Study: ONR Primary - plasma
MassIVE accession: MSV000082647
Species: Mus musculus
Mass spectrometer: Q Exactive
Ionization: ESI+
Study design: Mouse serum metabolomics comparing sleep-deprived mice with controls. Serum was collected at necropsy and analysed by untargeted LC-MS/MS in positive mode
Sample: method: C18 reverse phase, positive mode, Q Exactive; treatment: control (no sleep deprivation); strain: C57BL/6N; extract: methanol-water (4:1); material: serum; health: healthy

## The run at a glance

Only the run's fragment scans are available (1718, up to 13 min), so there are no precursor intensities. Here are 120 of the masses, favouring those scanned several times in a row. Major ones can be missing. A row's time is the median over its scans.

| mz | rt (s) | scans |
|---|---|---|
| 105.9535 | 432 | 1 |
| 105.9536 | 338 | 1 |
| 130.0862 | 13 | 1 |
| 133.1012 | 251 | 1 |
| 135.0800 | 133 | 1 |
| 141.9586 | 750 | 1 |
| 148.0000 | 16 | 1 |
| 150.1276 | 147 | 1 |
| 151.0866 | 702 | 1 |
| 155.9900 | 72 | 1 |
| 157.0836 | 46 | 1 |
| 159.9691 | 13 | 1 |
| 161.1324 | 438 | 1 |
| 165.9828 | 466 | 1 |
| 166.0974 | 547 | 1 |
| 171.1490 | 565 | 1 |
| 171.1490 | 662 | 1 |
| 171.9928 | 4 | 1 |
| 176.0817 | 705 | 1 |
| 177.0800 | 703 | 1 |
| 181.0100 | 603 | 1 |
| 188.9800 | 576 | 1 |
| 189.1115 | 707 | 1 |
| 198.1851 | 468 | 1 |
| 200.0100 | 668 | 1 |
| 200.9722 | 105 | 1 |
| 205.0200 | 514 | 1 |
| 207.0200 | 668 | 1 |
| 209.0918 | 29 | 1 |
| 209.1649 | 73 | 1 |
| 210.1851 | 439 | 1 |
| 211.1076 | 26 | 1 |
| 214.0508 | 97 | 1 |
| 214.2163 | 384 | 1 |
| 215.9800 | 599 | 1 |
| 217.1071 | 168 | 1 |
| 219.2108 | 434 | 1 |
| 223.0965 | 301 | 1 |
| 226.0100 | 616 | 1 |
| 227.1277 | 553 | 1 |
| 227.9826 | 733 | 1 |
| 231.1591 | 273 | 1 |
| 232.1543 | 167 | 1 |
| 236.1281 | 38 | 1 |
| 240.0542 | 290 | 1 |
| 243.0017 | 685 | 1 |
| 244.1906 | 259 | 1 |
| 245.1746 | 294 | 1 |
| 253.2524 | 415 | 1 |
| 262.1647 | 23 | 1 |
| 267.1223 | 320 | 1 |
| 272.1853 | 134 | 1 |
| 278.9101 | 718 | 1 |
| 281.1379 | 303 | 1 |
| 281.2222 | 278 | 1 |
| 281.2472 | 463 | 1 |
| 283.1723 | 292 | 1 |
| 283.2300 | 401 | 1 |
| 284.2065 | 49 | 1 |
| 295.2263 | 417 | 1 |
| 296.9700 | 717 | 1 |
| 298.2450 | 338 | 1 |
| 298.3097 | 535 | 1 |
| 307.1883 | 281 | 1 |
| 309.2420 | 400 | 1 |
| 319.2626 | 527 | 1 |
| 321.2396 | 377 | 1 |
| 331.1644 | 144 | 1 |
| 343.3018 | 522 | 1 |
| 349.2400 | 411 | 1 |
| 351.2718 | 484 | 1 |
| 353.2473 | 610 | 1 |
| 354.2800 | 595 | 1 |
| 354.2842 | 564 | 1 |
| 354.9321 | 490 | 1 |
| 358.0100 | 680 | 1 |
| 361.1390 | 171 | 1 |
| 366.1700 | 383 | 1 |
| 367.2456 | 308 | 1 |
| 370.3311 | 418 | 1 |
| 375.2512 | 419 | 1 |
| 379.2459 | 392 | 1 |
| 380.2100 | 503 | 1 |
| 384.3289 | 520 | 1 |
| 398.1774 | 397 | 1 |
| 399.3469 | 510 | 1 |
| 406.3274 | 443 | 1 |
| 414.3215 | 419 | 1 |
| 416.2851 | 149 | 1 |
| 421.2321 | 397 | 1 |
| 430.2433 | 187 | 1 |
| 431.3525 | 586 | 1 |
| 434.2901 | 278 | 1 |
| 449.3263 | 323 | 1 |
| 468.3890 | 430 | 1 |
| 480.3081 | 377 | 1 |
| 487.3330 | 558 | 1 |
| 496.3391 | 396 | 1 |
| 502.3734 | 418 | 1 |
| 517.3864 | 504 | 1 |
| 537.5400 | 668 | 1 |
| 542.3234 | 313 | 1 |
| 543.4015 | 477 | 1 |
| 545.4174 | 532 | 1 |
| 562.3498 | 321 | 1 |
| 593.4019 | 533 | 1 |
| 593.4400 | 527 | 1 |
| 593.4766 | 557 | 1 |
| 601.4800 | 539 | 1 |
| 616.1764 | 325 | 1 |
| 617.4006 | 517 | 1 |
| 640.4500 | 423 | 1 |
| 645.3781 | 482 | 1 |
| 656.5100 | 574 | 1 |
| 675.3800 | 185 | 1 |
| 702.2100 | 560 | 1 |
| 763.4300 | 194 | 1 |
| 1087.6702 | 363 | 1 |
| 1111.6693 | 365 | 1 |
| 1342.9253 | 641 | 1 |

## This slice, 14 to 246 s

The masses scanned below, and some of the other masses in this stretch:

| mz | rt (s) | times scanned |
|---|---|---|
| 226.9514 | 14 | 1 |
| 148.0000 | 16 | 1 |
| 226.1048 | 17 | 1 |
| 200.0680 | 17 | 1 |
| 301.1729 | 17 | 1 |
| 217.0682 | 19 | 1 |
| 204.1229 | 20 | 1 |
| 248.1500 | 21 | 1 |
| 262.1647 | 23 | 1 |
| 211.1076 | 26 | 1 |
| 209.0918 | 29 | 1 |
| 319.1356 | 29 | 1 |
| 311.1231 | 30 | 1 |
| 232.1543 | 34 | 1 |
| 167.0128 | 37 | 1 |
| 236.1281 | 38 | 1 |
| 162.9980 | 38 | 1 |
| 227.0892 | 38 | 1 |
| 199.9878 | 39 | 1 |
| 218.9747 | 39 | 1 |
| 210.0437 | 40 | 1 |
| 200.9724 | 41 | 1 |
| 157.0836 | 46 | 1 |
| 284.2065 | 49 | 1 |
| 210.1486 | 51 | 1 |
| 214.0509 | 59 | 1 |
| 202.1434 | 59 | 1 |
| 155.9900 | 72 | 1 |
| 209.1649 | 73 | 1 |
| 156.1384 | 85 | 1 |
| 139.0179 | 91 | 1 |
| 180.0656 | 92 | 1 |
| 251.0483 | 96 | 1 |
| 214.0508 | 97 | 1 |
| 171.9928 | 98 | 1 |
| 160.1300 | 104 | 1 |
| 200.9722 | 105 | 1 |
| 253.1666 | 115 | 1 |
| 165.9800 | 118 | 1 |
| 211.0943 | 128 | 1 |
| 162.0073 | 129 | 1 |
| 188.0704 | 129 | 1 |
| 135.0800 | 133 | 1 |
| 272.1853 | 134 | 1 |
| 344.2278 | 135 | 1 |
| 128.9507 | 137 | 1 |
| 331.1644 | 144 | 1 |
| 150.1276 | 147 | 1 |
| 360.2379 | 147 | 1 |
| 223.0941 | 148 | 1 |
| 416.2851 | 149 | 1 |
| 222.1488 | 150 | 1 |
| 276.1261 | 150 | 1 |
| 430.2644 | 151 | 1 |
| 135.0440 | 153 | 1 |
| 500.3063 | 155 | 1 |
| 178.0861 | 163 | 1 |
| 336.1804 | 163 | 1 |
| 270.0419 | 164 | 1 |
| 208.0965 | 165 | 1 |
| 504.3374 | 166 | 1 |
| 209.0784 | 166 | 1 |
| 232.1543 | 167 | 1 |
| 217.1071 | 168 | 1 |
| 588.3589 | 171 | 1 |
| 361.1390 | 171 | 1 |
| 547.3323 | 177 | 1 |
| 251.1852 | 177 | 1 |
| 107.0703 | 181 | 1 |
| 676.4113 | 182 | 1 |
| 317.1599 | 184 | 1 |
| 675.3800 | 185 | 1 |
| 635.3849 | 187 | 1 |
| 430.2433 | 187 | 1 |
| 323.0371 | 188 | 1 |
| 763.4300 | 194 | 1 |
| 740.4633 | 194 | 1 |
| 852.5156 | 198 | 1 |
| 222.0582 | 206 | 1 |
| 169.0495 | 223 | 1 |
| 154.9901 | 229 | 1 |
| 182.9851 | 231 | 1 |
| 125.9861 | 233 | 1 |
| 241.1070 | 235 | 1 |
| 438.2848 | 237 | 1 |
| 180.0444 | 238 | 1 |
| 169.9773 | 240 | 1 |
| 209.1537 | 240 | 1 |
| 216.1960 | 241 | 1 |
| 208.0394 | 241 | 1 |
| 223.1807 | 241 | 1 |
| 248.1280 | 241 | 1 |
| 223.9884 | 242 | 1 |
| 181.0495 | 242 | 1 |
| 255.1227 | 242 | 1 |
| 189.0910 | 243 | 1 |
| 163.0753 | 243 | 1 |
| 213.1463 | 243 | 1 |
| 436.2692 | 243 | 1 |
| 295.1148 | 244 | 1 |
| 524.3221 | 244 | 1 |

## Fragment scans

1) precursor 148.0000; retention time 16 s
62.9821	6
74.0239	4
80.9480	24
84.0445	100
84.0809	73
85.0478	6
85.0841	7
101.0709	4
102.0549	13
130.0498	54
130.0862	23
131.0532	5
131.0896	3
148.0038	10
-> Unknown.

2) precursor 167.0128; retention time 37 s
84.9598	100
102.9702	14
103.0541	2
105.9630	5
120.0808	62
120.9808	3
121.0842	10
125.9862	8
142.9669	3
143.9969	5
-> Reads as calcium adduct ion (CaC5H7N2O2+).

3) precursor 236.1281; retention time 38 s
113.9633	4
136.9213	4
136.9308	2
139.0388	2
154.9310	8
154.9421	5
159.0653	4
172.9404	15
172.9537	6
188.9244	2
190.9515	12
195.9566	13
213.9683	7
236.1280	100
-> Reads as inorganic or metal-containing ion.

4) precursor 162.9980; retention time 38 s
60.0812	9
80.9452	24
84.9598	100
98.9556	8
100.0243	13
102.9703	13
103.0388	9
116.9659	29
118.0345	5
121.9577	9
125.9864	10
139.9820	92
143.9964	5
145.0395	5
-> Reads as inorganic or metal-containing ion. This scan alone may not settle the call.

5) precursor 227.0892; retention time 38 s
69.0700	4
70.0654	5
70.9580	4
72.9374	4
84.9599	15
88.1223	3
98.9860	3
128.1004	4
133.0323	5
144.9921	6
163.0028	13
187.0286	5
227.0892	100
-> Low-mass fragments fit 70.0654 C4H8N+, 69.0700 C5H9+. Possible markers: 70.0654 (proline immonium).

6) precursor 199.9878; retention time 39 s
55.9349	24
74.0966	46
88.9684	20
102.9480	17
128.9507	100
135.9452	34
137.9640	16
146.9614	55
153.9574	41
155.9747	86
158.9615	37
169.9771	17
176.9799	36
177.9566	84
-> Reads as inorganic or metal-containing ion.

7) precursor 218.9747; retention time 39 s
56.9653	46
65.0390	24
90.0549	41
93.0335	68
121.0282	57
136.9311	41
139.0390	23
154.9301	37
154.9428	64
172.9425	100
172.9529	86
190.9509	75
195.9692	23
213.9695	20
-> Reads as inorganic or metal-containing ion.

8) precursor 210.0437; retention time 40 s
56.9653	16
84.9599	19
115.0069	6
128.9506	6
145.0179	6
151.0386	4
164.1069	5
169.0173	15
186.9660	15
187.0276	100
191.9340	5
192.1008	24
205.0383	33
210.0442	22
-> Reads as calcium adduct ion (CaC8H12NO3+).

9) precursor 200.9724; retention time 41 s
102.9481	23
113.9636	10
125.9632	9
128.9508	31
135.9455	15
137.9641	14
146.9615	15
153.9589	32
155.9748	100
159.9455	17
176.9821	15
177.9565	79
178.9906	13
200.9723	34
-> Reads as inorganic or metal-containing ion.

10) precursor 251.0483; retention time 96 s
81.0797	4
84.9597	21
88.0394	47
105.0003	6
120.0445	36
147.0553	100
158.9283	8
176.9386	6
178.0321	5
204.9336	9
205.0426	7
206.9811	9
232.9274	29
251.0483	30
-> Likely formula C11H10N2O3S ([M+H]+, ion C11H11N2O3S+).
Peak formulas, by exact mass:
88.0394 = C3H6NO2+
105.0003 = C3H5O2S+
120.0445 = C7H6NO+
147.0553 = C8H7N2O+
178.0321 = C9H8NOS+ (C2H3NO2 lost)
205.0426 = C10H9N2OS+ (CH2O2 lost)
251.0483 = C11H11N2O3S+ precursor
Candidates for C11H10N2O3S [M+H]+, with the chance of each:
O=C(O)C1CSC2(N1)C(=O)Nc1ccccc12 11%
O=C(O)C1CSC2Nc3ccccc3C(=O)N21 (in silico) 7%
O=C(O)C1CSC(c2nc3ccccc3o2)N1 (in silico) 6%
something else 76%

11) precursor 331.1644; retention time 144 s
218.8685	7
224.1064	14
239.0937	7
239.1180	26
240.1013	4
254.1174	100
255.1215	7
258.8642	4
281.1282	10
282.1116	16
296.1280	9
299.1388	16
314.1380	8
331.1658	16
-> Likely formula C18H22N2O4 ([M+H]+, ion C18H23N2O4+).
Peak formulas, by exact mass:
224.1064 = C15H14NO+
239.1180 = C15H15N2O+ (C3H8O3 lost)
254.1174 = C16H16NO2+ (C2H7NO2 lost)
281.1282 = C17H17N2O2+
282.1116 = C17H16NO3+
296.1280 = C18H18NO3+ (H2O + NH3 lost)
299.1388 = C17H19N2O3+ (CH4O lost)
314.1380 = C18H20NO4+ (NH3 lost)
331.1658 = C18H23N2O4+ precursor

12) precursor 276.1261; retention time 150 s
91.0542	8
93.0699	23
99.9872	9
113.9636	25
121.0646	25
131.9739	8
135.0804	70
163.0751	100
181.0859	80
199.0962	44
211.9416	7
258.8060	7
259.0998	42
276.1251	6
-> Composition C12H22NO4S+; not identified further.
Peak formulas, by exact mass:
91.0542 = C7H7+
93.0699 = C7H9+
121.0646 = C8H9O+
135.0804 = C9H11O+
163.0751 = C10H11O2+
181.0859 = C10H13O3+
199.0962 = C10H15O4+ (C2H7NS lost)
259.0998 = C12H19O4S+ (NH3 lost)
276.1251 = C12H22NO4S+ precursor

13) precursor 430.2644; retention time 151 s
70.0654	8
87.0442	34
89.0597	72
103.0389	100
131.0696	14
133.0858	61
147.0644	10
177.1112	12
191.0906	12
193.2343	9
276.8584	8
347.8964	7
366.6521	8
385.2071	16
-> Likely formula C18H36O10 ([M+NH4]+, ion C18H40NO10+).
Peak formulas, by exact mass:
87.0442 = C4H7O2+
89.0597 = C4H9O2+
103.0389 = C4H7O3+
131.0696 = C6H11O3+
133.0858 = C6H13O3+
147.0644 = C6H11O4+
177.1112 = C8H17O4+
191.0906 = C8H15O5+
385.2071 = C16H33O10+ (C2H7N lost)
Candidates for C18H36O10 [M+NH4]+, with the chance of each:
CCOC(=O)COCCOCCOCCOCCOCCOCCOCCO 35%
COC(=O)CCOCCOCCOCCOCCOCCOCCOCCO 13%
something else 52%

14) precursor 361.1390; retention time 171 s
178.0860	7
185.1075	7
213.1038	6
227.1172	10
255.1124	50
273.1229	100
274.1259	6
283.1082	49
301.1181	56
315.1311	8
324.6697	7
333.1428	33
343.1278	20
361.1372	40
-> Likely formula C18H20N2O6 ([M+H]+, ion C18H21N2O6+).
Peak formulas, by exact mass:
178.0860 = C10H12NO2+
185.1075 = C12H13N2+
227.1172 = C14H15N2O+
255.1124 = C15H15N2O2+
273.1229 = C15H17N2O3+ (C3H4O3 lost)
283.1082 = C16H15N2O3+ (C2H6O3 lost)
301.1181 = C16H17N2O4+ (C2H4O2 lost)
343.1278 = C18H19N2O5+ (H2O lost)
361.1372 = C18H21N2O6+ precursor
Candidates for C18H20N2O6 [M+H]+, with the chance of each:
CC1=C(CCC(=O)O)C(=Cc2[nH]c(C=O)c(C)c2CCC(=O)O)NC1=O (in silico) 9%
Cc1c(-c2[nH]c(C=O)c(CCC(=O)O)c2C)[nH]c(C=O)c1CCC(=O)O (in silico) 3%
Cc1c(C=O)[nH]c(-c2[nH]c(C=O)c(C)c2CCC(=O)O)c1CCC(=O)O (in silico) 3%
something else 85%

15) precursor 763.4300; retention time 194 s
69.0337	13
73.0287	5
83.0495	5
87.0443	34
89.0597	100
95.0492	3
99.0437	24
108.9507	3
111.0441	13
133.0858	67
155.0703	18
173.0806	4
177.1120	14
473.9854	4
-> Low-mass fragments fit 155.0703 C8H11O3+, 133.0858 C6H13O3+, 111.0441 C6H7O2+, 99.0437 C5H7O2+, 89.0597 C4H9O2+, 87.0443 C4H7O2+, 83.0495 C5H7O+, 73.0287 C3H5O2+, 69.0337 C4H5O+. Possible markers: 133.0858 (polyethylene glycol unit), 89.0597 (polyethylene glycol unit).

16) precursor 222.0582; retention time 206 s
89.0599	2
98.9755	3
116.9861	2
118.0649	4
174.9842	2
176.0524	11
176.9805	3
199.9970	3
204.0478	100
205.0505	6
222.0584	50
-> Composition C11H12NO2S+; not identified further.
Peak formulas, by exact mass:
176.0524 = C10H10NS+ (CH2O2 lost)
204.0478 = C11H10NOS+ (H2O lost)
222.0584 = C11H12NO2S+ precursor
Candidates for C11H11NO2S [M+H]+, with the chance of each:
4-(1,3-benzothiazol-2-yl)butanoic acid, O=C(O)CCCc1nc2ccccc2s1 25%
something else 75%

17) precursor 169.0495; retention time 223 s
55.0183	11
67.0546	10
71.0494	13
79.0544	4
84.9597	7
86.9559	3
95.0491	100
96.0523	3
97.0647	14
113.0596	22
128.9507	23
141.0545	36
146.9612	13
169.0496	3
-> Composition C8H9O4+; not identified further.
Peak formulas, by exact mass:
55.0183 = C3H3O+
67.0546 = C5H7+
71.0494 = C4H7O+ (C4H2O3 lost)
79.0544 = C6H7+ (C2H2O4 lost)
95.0491 = C6H7O+ (C2H2O3 lost)
97.0647 = C6H9O+ (C2O3 lost)
113.0596 = C6H9O2+ (C2O2 lost)
141.0545 = C7H9O3+ (CO lost)
169.0496 = C8H9O4+ precursor
Candidates for C8H8O4 [M+H]+, with the chance of each:
Norcantharidin, O=C1OC(=O)C2C3CCC(O3)C12 35%
8,10-dioxatricyclo[4.3.1.01,6]decane-7,9-dione, O=C1OC(=O)C23CCCCC12O3 4%
something else 61%

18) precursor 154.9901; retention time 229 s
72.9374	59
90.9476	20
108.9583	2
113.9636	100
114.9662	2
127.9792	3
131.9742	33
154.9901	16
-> Reads as inorganic or metal-containing ion.

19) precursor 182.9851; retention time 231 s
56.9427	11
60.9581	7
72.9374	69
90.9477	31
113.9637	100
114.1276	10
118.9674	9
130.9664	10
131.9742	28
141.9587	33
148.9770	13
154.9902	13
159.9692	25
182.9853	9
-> Reads as inorganic or metal-containing ion.

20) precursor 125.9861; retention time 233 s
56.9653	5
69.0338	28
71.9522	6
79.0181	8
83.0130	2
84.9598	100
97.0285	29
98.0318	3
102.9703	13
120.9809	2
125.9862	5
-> Reads as inorganic or metal-containing ion.

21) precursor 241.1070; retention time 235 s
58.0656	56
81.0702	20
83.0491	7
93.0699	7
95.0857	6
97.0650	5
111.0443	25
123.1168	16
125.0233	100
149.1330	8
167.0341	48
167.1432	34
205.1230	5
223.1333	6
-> Likely formula C12H16O5 ([M+H]+, ion C12H17O5+).
Peak formulas, by exact mass:
81.0702 = C6H9+
83.0491 = C5H7O+
93.0699 = C7H9+
95.0857 = C7H11+
97.0650 = C6H9O+
111.0443 = C6H7O2+
123.1168 = C9H15+
125.0233 = C6H5O3+
167.0341 = C8H7O4+ (C4H10O lost)
Candidates for C12H16O5 [M+H]+, with the chance of each:
Irpexin K, CCCCOC(=O)CCc1ccc(C(=O)O)o1 11%
something else 89%

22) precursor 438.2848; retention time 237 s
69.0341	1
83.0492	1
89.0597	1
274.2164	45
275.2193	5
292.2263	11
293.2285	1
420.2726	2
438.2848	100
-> Ion formula probably C24H40NO6+.
Peak formulas, by exact mass:
274.2164 = C18H28NO+
292.2263 = C18H30NO2+
438.2848 = C24H40NO6+ precursor

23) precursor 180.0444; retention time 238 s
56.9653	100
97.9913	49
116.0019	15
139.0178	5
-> Reads as calcium adduct ion (CaC6H10N3O+).

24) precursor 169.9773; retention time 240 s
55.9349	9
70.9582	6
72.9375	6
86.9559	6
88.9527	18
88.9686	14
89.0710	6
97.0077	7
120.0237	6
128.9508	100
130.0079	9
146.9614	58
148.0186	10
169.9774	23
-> Reads as inorganic or metal-containing ion.

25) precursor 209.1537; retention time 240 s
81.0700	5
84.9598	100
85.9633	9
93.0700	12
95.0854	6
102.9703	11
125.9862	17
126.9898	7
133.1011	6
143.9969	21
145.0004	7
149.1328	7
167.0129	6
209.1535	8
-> Composition C13H21O2+; not identified further. This scan alone may not settle the call. Much of the strong signal is not assigned to this ion.

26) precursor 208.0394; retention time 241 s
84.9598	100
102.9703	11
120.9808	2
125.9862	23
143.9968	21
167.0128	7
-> Reads as calcium adduct ion (CaC7H10N3O2+).

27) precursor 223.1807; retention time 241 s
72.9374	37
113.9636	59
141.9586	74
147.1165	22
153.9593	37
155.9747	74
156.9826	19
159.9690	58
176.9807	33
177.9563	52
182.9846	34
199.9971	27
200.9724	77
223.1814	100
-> Ion formula probably C13H23N2O+. Much of the strong signal is not assigned to this ion.

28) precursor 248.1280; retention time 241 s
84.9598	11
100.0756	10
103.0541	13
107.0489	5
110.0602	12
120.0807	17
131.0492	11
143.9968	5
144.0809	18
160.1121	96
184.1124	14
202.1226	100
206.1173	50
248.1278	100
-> Likely formula C14H17NO3 ([M+H]+, ion C14H18NO3+). Likely class: Carboxylic acids and derivatives.
Peak formulas, by exact mass:
100.0756 = C5H10NO+
103.0541 = C8H7+
107.0489 = C7H7O+
110.0602 = C6H8NO+
120.0807 = C8H10N+
131.0492 = C9H7O+
144.0809 = C10H10N+
160.1121 = C11H14N+ (C3H4O3 lost)
184.1124 = C13H14N+ (CH2O2 + H2O lost)
202.1226 = C13H16NO+ (CH2O2 lost)
206.1173 = C12H16NO2+ (C2H2O lost)
248.1278 = C14H18NO3+ precursor
Candidates for C14H17NO3 [M+H]+, with the chance of each:
2-(4-oxopent-2-en-2-ylamino)-3-phenylpropanoic acid, CC(=O)C=C(C)NC(Cc1ccccc1)C(=O)O 44%
something else 56%

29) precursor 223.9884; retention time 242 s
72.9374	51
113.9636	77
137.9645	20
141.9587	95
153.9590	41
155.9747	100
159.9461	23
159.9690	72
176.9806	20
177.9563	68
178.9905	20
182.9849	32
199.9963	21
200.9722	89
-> Reads as inorganic or metal-containing ion.

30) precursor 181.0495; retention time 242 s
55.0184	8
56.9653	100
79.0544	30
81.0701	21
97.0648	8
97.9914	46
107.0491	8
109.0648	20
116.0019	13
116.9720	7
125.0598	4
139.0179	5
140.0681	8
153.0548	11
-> Ion formula probably C9H9O4+. This spectrum alone may not be enough to confirm it. Much of the strong signal is not assigned to this ion.

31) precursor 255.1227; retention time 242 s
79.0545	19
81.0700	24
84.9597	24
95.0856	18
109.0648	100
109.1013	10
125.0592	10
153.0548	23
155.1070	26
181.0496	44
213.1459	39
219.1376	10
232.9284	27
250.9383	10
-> Likely formula C13H18O5 ([M+H]+, ion C13H19O5+). This scan alone may not settle the call.
Peak formulas, by exact mass:
79.0545 = C6H7+
81.0700 = C6H9+
95.0856 = C7H11+
109.0648 = C7H9O+
109.1013 = C8H13+
125.0592 = C7H9O2+
153.0548 = C8H9O3+
155.1070 = C9H15O2+
181.0496 = C9H9O4+ (C4H10O lost)

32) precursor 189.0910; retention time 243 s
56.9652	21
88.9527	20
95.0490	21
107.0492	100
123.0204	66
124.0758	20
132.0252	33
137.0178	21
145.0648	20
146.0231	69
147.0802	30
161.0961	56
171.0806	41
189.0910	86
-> Composition C12H13O2+; not identified further.
Peak formulas, by exact mass:
95.0490 = C6H7O+ (C6H6O lost)
107.0492 = C7H7O+ (C5H6O lost)
145.0648 = C10H9O+ (C2H4O lost)
147.0802 = C10H11O+ (C2H2O lost)
161.0961 = C11H13O+ (CO lost)
171.0806 = C12H11O+ (H2O lost)
189.0910 = C12H13O2+ precursor

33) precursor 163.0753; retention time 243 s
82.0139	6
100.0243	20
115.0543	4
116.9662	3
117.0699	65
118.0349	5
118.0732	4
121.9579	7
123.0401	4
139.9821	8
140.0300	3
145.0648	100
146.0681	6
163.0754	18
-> Composition C10H11O2+; not identified further. Possibly formed in the source.
Peak formulas, by exact mass:
117.0699 = C9H9+ (CH2O2 lost)
145.0648 = C10H9O+ (H2O lost)
163.0754 = C10H11O2+ precursor

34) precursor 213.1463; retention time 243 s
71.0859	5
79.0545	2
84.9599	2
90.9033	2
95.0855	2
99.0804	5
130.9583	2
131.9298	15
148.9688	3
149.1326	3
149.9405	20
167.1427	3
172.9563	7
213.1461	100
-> Reads as inorganic or metal-containing ion. This scan alone may not settle the call.

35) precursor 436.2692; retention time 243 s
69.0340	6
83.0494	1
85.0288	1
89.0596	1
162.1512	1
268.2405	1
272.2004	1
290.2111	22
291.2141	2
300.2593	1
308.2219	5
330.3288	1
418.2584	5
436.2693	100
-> Composition C24H38NO6+; not identified further.
Peak formulas, by exact mass:
69.0340 = C4H5O+
85.0288 = C4H5O2+
290.2111 = C18H28NO2+
308.2219 = C18H30NO3+
418.2584 = C24H36NO5+ (H2O lost)
436.2693 = C24H38NO6+ precursor

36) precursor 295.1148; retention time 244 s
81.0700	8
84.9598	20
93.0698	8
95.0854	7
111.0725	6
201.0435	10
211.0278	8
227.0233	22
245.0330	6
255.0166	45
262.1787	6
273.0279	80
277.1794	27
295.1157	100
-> Low-mass fragments fit 95.0854 C7H11+, 93.0698 C7H9+, 81.0700 C6H9+.

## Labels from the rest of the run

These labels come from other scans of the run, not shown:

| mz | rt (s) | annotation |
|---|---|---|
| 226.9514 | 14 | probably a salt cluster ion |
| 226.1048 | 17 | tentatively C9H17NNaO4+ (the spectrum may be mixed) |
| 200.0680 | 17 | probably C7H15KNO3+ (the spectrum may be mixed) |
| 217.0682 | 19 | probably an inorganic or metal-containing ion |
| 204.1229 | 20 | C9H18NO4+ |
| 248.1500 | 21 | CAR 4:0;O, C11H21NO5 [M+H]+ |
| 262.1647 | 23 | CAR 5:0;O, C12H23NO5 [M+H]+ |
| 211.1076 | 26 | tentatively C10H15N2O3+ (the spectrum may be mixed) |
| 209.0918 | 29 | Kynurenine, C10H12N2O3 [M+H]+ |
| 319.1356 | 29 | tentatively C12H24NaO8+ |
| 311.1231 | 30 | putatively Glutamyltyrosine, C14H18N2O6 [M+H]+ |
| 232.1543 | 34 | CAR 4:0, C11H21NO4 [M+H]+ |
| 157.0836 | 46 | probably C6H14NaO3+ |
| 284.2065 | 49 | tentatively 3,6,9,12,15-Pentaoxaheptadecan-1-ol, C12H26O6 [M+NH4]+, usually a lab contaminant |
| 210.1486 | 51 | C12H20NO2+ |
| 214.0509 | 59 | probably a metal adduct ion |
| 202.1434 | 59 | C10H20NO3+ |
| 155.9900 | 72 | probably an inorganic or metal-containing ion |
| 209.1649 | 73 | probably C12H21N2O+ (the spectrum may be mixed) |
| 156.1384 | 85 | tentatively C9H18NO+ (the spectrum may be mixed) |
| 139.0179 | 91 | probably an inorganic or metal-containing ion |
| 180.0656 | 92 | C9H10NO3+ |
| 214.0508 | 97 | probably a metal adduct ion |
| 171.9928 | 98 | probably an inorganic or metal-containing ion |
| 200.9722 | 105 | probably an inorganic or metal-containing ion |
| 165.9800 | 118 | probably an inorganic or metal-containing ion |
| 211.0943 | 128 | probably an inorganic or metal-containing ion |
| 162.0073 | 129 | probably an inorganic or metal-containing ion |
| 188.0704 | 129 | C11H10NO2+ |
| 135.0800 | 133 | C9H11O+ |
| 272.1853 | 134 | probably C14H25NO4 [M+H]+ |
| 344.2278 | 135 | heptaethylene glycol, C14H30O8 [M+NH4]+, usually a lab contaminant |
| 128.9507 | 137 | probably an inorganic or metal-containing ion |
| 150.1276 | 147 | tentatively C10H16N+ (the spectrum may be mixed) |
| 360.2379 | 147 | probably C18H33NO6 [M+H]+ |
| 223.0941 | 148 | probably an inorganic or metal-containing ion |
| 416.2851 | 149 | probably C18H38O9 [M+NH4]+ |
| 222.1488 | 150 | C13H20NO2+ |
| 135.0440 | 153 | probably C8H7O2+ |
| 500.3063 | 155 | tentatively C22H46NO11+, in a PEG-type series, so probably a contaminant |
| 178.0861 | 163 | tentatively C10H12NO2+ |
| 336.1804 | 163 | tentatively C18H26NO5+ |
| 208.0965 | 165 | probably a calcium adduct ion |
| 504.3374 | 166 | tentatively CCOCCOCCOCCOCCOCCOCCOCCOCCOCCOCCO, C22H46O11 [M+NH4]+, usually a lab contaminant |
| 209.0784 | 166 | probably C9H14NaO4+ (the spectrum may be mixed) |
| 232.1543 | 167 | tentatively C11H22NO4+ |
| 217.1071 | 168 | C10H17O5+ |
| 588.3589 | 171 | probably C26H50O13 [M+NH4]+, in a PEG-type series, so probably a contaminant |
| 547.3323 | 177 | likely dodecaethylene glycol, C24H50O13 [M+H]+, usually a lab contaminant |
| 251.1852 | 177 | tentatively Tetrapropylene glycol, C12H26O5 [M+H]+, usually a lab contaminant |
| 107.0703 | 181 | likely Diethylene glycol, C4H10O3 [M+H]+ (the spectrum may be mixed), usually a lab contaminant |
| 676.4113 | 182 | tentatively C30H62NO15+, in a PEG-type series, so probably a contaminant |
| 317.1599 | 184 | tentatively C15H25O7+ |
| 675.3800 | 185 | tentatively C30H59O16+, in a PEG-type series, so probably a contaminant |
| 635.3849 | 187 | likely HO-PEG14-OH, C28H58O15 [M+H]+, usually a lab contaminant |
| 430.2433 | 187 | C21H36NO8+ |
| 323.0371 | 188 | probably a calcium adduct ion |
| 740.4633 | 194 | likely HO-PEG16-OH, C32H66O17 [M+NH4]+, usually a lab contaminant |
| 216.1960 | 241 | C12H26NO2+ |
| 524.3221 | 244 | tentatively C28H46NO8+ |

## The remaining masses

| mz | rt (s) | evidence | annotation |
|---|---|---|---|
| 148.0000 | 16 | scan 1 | unlabelled |
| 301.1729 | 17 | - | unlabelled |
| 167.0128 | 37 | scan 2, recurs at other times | probably a calcium adduct ion (perhaps background, or a peak's tail) |
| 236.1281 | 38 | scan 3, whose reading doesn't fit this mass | unlabelled |
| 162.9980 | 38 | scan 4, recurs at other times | probably an inorganic or metal-containing ion (perhaps background, or a peak's tail) |
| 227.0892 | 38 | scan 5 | unlabelled |
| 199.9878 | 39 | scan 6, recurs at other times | probably an inorganic or metal-containing ion (perhaps background, or a peak's tail) |
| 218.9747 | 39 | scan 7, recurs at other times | probably an inorganic or metal-containing ion (perhaps background, or a peak's tail) |
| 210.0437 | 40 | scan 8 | probably a calcium adduct ion |
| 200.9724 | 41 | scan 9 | probably an inorganic or metal-containing ion |
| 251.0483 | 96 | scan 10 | probably C11H10N2O3S [M+H]+ |
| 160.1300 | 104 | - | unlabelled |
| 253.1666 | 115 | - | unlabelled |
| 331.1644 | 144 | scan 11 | probably C18H22N2O4 [M+H]+ |
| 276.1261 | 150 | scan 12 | C12H22NO4S+ |
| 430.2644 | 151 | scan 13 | probably C18H36O10 [M+NH4]+ |
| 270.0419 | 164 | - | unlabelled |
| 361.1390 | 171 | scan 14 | probably C18H20N2O6 [M+H]+ |
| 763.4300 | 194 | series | probably a PEG-type polymer or detergent, in a series 44.026 Da apart in neutral mass |
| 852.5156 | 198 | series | probably a PEG-type polymer or detergent, in a series 44.026 Da apart in neutral mass |
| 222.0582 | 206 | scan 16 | C11H12NO2S+ |
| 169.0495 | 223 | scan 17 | C8H9O4+ |
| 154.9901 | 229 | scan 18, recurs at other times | probably an inorganic or metal-containing ion (perhaps background, or a peak's tail) |
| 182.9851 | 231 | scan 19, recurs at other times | probably an inorganic or metal-containing ion (perhaps background, or a peak's tail) |
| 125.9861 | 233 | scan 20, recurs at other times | probably an inorganic or metal-containing ion (perhaps background, or a peak's tail) |
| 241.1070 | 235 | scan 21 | probably C12H16O5 [M+H]+ |
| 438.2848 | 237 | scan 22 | tentatively C24H40NO6+ |
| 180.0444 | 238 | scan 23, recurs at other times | probably a calcium adduct ion (perhaps background, or a peak's tail) |
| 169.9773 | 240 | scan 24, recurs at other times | probably an inorganic or metal-containing ion (perhaps background, or a peak's tail) |
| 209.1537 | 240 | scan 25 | probably C13H21O2+ (the spectrum may be mixed) |
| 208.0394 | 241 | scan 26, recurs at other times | probably a calcium adduct ion (perhaps background, or a peak's tail) |
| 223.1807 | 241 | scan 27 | tentatively C13H23N2O+ (the spectrum may be mixed) |
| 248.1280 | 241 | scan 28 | probably C14H17NO3 [M+H]+ |
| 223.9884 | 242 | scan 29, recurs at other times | probably an inorganic or metal-containing ion (perhaps background, or a peak's tail) |
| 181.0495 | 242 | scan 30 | tentatively C9H9O4+ (the spectrum may be mixed) |
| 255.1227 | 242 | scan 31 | probably C13H18O5 [M+H]+ |
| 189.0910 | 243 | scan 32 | C12H13O2+ |
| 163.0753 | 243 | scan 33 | C10H11O2+ |
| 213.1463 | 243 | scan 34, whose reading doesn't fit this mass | unlabelled |
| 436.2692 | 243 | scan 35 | C24H38NO6+ |
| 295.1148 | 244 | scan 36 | unlabelled |